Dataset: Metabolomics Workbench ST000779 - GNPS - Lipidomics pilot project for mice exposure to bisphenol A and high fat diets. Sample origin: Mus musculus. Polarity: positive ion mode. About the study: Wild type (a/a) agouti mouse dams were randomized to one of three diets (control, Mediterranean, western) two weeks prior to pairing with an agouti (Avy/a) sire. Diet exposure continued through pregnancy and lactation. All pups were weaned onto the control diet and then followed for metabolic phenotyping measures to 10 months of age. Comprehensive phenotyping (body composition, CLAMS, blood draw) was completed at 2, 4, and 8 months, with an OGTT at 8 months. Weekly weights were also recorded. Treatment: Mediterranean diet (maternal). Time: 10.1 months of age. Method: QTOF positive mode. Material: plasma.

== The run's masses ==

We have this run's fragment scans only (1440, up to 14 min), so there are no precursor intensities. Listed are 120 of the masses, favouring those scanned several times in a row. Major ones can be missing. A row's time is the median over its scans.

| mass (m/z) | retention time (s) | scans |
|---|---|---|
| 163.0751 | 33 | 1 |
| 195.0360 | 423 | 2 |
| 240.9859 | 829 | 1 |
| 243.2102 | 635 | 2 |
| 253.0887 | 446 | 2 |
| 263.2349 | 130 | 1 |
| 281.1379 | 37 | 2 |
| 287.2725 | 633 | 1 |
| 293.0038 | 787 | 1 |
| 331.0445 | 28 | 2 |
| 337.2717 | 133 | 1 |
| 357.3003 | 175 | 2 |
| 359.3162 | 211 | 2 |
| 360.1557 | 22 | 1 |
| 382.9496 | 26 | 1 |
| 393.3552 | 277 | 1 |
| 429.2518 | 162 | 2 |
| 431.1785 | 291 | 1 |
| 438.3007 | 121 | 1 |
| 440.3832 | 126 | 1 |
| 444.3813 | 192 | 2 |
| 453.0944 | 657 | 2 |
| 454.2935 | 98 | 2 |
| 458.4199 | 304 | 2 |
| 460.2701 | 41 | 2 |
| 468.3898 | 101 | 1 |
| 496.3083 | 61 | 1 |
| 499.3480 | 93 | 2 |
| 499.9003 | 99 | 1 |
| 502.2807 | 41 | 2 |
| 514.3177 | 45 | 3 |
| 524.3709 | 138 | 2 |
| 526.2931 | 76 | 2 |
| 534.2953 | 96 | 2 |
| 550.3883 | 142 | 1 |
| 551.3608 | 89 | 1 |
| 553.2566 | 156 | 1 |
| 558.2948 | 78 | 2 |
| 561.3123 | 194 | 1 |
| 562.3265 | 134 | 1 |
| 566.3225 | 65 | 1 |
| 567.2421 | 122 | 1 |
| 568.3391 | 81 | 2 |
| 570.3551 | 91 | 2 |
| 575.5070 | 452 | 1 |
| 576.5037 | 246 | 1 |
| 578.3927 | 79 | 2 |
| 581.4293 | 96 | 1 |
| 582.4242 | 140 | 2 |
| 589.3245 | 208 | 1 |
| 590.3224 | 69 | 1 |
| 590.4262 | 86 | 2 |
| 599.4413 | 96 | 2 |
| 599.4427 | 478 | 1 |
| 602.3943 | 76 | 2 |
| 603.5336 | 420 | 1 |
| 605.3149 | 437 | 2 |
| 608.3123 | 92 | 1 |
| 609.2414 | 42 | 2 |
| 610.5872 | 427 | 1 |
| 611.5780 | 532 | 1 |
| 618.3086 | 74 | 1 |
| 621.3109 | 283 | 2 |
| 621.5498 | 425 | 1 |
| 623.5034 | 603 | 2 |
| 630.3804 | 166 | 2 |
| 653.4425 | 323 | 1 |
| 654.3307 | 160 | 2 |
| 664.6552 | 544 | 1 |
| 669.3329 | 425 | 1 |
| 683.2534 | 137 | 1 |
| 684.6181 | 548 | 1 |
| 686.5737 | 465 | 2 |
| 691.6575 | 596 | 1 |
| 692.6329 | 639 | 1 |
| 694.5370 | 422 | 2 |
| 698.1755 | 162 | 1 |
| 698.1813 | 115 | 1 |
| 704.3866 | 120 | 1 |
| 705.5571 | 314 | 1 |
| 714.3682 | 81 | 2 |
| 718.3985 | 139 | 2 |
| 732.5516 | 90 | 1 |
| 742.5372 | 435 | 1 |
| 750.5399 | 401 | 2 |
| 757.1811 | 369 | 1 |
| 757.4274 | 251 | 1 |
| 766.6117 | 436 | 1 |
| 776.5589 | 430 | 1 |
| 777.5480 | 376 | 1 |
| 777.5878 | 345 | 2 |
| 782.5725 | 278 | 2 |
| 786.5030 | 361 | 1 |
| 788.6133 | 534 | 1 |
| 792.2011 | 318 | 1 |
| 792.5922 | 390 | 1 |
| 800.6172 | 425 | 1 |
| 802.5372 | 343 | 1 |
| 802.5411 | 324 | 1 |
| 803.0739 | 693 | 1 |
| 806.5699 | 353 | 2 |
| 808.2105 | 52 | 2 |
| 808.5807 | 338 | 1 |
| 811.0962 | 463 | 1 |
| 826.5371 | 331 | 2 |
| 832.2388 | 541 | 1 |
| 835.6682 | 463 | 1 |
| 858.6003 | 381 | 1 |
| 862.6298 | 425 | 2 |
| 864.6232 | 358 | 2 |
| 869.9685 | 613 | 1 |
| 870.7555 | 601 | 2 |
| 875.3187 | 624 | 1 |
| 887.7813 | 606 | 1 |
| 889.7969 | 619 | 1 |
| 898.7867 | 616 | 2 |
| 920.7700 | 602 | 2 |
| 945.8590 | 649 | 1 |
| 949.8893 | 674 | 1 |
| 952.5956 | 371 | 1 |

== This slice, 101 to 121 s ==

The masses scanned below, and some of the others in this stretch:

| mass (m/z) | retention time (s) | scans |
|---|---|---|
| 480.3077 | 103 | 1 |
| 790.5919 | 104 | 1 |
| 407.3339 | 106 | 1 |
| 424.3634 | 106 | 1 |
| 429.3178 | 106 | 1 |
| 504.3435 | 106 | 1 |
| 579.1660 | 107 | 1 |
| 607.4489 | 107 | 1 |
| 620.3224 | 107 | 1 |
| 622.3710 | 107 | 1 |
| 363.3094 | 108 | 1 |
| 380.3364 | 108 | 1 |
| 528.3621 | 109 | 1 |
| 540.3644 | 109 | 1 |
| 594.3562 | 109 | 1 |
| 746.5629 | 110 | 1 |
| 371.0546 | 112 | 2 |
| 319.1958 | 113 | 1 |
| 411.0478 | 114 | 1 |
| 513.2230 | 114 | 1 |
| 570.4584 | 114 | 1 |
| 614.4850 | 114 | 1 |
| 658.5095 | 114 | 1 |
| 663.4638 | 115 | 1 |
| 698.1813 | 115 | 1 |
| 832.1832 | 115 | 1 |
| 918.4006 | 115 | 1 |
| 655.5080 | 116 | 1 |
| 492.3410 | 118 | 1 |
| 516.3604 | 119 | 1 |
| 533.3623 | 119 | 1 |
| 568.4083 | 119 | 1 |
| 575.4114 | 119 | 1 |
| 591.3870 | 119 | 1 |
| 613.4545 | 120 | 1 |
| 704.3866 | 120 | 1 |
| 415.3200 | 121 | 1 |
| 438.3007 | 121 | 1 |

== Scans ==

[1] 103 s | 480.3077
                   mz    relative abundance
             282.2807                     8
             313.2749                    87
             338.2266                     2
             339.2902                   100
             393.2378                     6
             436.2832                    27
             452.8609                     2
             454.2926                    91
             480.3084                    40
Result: Lipid: LPE 18:1 (C23H46NO7P, [M+H]+). Double-bond position and branching are not determined.
Fragment ions: m/z 480.3084 C23H47NO7P+ precursor; m/z 454.2926 C21H45NO7P+ loss of C2H2; m/z 436.2832 C21H43NO6P+ loss of C2H4O; m/z 339.2902 C21H39O3+; m/z 313.2749 C19H37O3+; m/z 282.2807 C18H36NO+

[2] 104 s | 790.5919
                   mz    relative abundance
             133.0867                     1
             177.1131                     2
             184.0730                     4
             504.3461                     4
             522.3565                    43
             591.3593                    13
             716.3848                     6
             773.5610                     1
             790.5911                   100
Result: Tentative composition C39H84NO14+. This spectrum alone may not be enough to confirm it.

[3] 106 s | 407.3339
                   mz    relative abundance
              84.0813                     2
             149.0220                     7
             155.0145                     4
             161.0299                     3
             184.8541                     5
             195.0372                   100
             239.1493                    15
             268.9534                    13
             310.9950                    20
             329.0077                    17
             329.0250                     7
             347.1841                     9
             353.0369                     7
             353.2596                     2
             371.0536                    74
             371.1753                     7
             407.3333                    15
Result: Tentative composition C22H47O6+. This scan alone may not settle the call. Much of the strong signal is not assigned to this ion.

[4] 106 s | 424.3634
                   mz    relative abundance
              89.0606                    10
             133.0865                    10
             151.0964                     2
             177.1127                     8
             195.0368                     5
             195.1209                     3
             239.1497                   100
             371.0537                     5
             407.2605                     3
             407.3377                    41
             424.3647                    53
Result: [M+NH4]+ of C22H46O6; probably Laureth-5, CCCCCCCCCCCCOCCOCCOCCOCCOCCO or a near isomer. (p = 0.78).
Fragment ions: m/z 424.3647 C22H50NO6+ precursor; m/z 407.3377 C22H47O6+ loss of NH3; m/z 239.1497 C10H23O6+

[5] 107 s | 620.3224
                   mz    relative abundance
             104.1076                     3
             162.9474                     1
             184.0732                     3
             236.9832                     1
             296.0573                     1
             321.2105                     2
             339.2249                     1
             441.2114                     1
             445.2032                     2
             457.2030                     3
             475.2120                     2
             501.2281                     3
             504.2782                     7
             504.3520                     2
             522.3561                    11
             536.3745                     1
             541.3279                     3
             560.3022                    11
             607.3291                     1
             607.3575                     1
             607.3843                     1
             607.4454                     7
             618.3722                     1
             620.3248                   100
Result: Losses from the precursor: C2H4O2 to 560.3022. Low-mass fragments fit 104.1076 C5H14NO+. Possible markers: 104.1076 (choline).

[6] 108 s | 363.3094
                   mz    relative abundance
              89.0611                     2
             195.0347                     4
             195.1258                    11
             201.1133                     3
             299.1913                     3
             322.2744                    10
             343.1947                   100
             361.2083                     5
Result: Tentative composition C20H43O5+. This ion alone may not settle the call. Much of the strong signal is not assigned to this ion.

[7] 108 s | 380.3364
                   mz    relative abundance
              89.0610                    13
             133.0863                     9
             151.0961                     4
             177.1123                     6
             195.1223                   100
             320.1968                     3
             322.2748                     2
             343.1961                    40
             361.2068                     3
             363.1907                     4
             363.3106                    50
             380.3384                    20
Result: [M+NH4]+ of C20H42O5; probably 3,6,9,12-Tetraoxatetracosan-1-ol, CCCCCCCCCCCCOCCOCCOCCOCCO or a near isomer. (p = 0.77).
Fragment ions: m/z 380.3384 C20H46NO5+ precursor; m/z 363.3106 C20H43O5+ loss of NH3; m/z 195.1223 C8H19O5+; m/z 151.0961 C6H15O4+

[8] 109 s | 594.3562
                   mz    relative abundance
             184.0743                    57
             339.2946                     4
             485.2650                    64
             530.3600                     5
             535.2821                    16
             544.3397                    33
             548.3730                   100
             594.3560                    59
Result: Tentative composition C30H54NNaO7P+. This ion alone may not settle the call. (p = 0.60).
Fragment ions: m/z 594.3560 C30H54NNaO7P+ precursor; m/z 535.2821 C27H45NaO7P+ loss of C3H9N

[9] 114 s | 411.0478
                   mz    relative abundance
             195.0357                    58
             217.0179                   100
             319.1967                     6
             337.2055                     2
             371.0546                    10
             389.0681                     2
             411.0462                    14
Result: Tentative formulas, best first: C16H15N2O9S+, score 0.18.

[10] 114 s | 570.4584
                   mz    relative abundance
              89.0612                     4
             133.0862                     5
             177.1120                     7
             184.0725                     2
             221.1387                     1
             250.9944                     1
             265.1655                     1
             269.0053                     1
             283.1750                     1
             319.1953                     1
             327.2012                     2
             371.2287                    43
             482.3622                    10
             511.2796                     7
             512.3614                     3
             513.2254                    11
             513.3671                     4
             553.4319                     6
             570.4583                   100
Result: Ion C29H64NO9+, likely [M+NH4]+ of C29H60O9; structure open. (p = 0.92).
Fragment ions: m/z 570.4583 C29H64NO9+ precursor; m/z 553.4319 C29H61O9+ loss of NH3; m/z 371.2287 C16H35O9+; m/z 327.2012 C14H31O8+; m/z 177.1120 C8H17O4+; m/z 133.0862 C6H13O3+
Ranked candidates for C29H60O9 [M+NH4]+: CCCCCCCCCCCC(C)OCCOCCOCCOCCOCCOCCOCCOCCO, p=0.23; CCCCCCCCCCCCCOCCOCCOCCOCCOCCOCCOCCOCCO, p=0.06; CCCCCCC(CCCCCC)OCCOCCOCCOCCOCCOCCOCCOCCO (in silico), p=0.03; not listed, p=0.68

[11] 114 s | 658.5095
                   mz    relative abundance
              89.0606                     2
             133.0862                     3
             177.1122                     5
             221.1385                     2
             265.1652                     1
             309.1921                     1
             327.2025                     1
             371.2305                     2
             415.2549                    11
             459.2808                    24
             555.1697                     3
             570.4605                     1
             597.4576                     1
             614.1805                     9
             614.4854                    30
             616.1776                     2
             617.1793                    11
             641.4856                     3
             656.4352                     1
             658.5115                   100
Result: Tentative composition C33H72NO11+. This scan alone may not settle the call.

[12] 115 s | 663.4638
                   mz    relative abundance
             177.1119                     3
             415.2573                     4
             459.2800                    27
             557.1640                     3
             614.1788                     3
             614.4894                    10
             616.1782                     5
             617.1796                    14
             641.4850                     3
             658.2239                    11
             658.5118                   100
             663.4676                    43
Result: Tentative composition C33H68NaO11+. This ion alone may not settle the call. Much of the strong signal is not assigned to this ion.

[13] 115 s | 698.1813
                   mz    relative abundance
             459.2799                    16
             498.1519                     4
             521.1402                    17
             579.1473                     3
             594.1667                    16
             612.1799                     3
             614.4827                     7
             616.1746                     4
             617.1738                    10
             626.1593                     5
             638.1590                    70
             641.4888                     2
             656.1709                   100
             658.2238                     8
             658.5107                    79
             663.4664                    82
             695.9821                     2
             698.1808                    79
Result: Losses from the precursor: C2H2O to 656.1709, C2H4O2 to 638.1590.

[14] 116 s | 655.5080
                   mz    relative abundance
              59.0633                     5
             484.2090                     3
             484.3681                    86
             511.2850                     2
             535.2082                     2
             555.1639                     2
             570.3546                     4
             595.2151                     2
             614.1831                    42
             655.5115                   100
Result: Tentative composition C33H71N2O10+. This ion alone may not settle the call.

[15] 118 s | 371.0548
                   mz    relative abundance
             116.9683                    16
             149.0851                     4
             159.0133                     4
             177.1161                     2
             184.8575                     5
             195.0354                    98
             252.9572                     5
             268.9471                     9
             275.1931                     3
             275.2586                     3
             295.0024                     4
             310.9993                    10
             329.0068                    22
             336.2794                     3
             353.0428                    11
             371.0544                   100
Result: Likely metal adduct ion. (p = 0.78)

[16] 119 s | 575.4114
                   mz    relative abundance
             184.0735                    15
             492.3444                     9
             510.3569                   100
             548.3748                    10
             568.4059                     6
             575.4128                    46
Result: Ion C29H60NaO9+, likely [M+Na]+ of C29H60O9; structure open. This ion alone may not settle the call. (p = 0.76)

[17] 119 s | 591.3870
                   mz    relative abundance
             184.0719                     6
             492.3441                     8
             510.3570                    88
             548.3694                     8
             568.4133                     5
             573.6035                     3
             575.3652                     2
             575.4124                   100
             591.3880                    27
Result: Elutes with scan 16, and together they fit one molecule, C29H60O9, as [M+Na]+ there and [M+K]+ here. So this ion is probably C29H60KO9+.

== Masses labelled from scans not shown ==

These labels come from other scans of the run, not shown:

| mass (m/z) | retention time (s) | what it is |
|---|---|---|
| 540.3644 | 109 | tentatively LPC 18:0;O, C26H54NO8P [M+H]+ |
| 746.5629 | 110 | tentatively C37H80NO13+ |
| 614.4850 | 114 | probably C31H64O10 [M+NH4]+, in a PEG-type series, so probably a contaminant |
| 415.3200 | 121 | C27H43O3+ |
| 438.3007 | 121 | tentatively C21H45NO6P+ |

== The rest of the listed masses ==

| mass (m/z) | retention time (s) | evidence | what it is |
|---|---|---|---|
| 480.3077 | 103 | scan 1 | LPE 18:1, C23H46NO7P [M+H]+ |
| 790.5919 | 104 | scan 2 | tentatively C39H84NO14+ |
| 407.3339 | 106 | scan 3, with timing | probably [M+H]+ of the molecule that gives 424.3634 (likely Laureth-5 or an isomer), usually a lab contaminant |
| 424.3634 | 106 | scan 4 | likely Laureth-5 or an isomer, C22H46O6 [M+NH4]+, usually a lab contaminant |
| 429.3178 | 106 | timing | probably [M+Na]+ of the molecule that gives 424.3634 (likely Laureth-5 or an isomer), usually a lab contaminant |
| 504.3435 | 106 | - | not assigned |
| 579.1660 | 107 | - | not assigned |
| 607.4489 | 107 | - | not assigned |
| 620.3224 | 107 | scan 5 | not assigned |
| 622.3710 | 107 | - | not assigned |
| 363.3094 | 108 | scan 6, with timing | probably [M+H]+ of the molecule that gives 380.3364 (likely 3,6,9,12-Tetraoxatetracosan-1-ol or an isomer), usually a lab contaminant |
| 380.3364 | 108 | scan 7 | likely 3,6,9,12-Tetraoxatetracosan-1-ol or an isomer, C20H42O5 [M+NH4]+, usually a lab contaminant |
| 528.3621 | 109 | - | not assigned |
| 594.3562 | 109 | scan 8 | tentatively C30H54NNaO7P+ |
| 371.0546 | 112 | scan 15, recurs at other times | probably a metal adduct ion (perhaps background, or a peak's tail) |
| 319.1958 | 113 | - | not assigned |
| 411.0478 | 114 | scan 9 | not assigned |
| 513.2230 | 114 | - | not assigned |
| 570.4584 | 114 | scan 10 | probably C29H60O9 [M+NH4]+, in a PEG-type series, so probably a contaminant |
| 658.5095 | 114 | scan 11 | tentatively C33H72NO11+, in a PEG-type series, so probably a contaminant |
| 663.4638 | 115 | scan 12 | tentatively C33H68NaO11+ (the spectrum may be mixed) |
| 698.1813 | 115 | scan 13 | not assigned |
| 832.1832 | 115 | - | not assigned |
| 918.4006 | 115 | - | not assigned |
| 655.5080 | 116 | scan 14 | tentatively C33H71N2O10+ |
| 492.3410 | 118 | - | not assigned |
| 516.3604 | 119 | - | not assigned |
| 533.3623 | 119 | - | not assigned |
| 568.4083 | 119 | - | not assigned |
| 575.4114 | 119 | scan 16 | probably C29H60O9 [M+Na]+ |
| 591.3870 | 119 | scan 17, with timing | probably [M+K]+ of the molecule that gives 575.4114 (C29H60O9) |
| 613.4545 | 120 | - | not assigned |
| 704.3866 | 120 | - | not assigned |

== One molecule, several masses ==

- At 106 s, 3 masses probably come from one molecule, likely Laureth-5 or an isomer (C22H46O6), usually a lab contaminant: 424.3634 [M+NH4]+, 407.3339 [M+H]+ and 429.3178 [M+Na]+.
- At 108 s, 2 masses probably come from one molecule, likely 3,6,9,12-Tetraoxatetracosan-1-ol or an isomer (C20H42O5), usually a lab contaminant: 380.3364 [M+NH4]+ and 363.3094 [M+H]+.
- At 119 s, 2 masses probably come from one molecule, C29H60O9: 575.4114 [M+Na]+ and 591.3870 [M+K]+.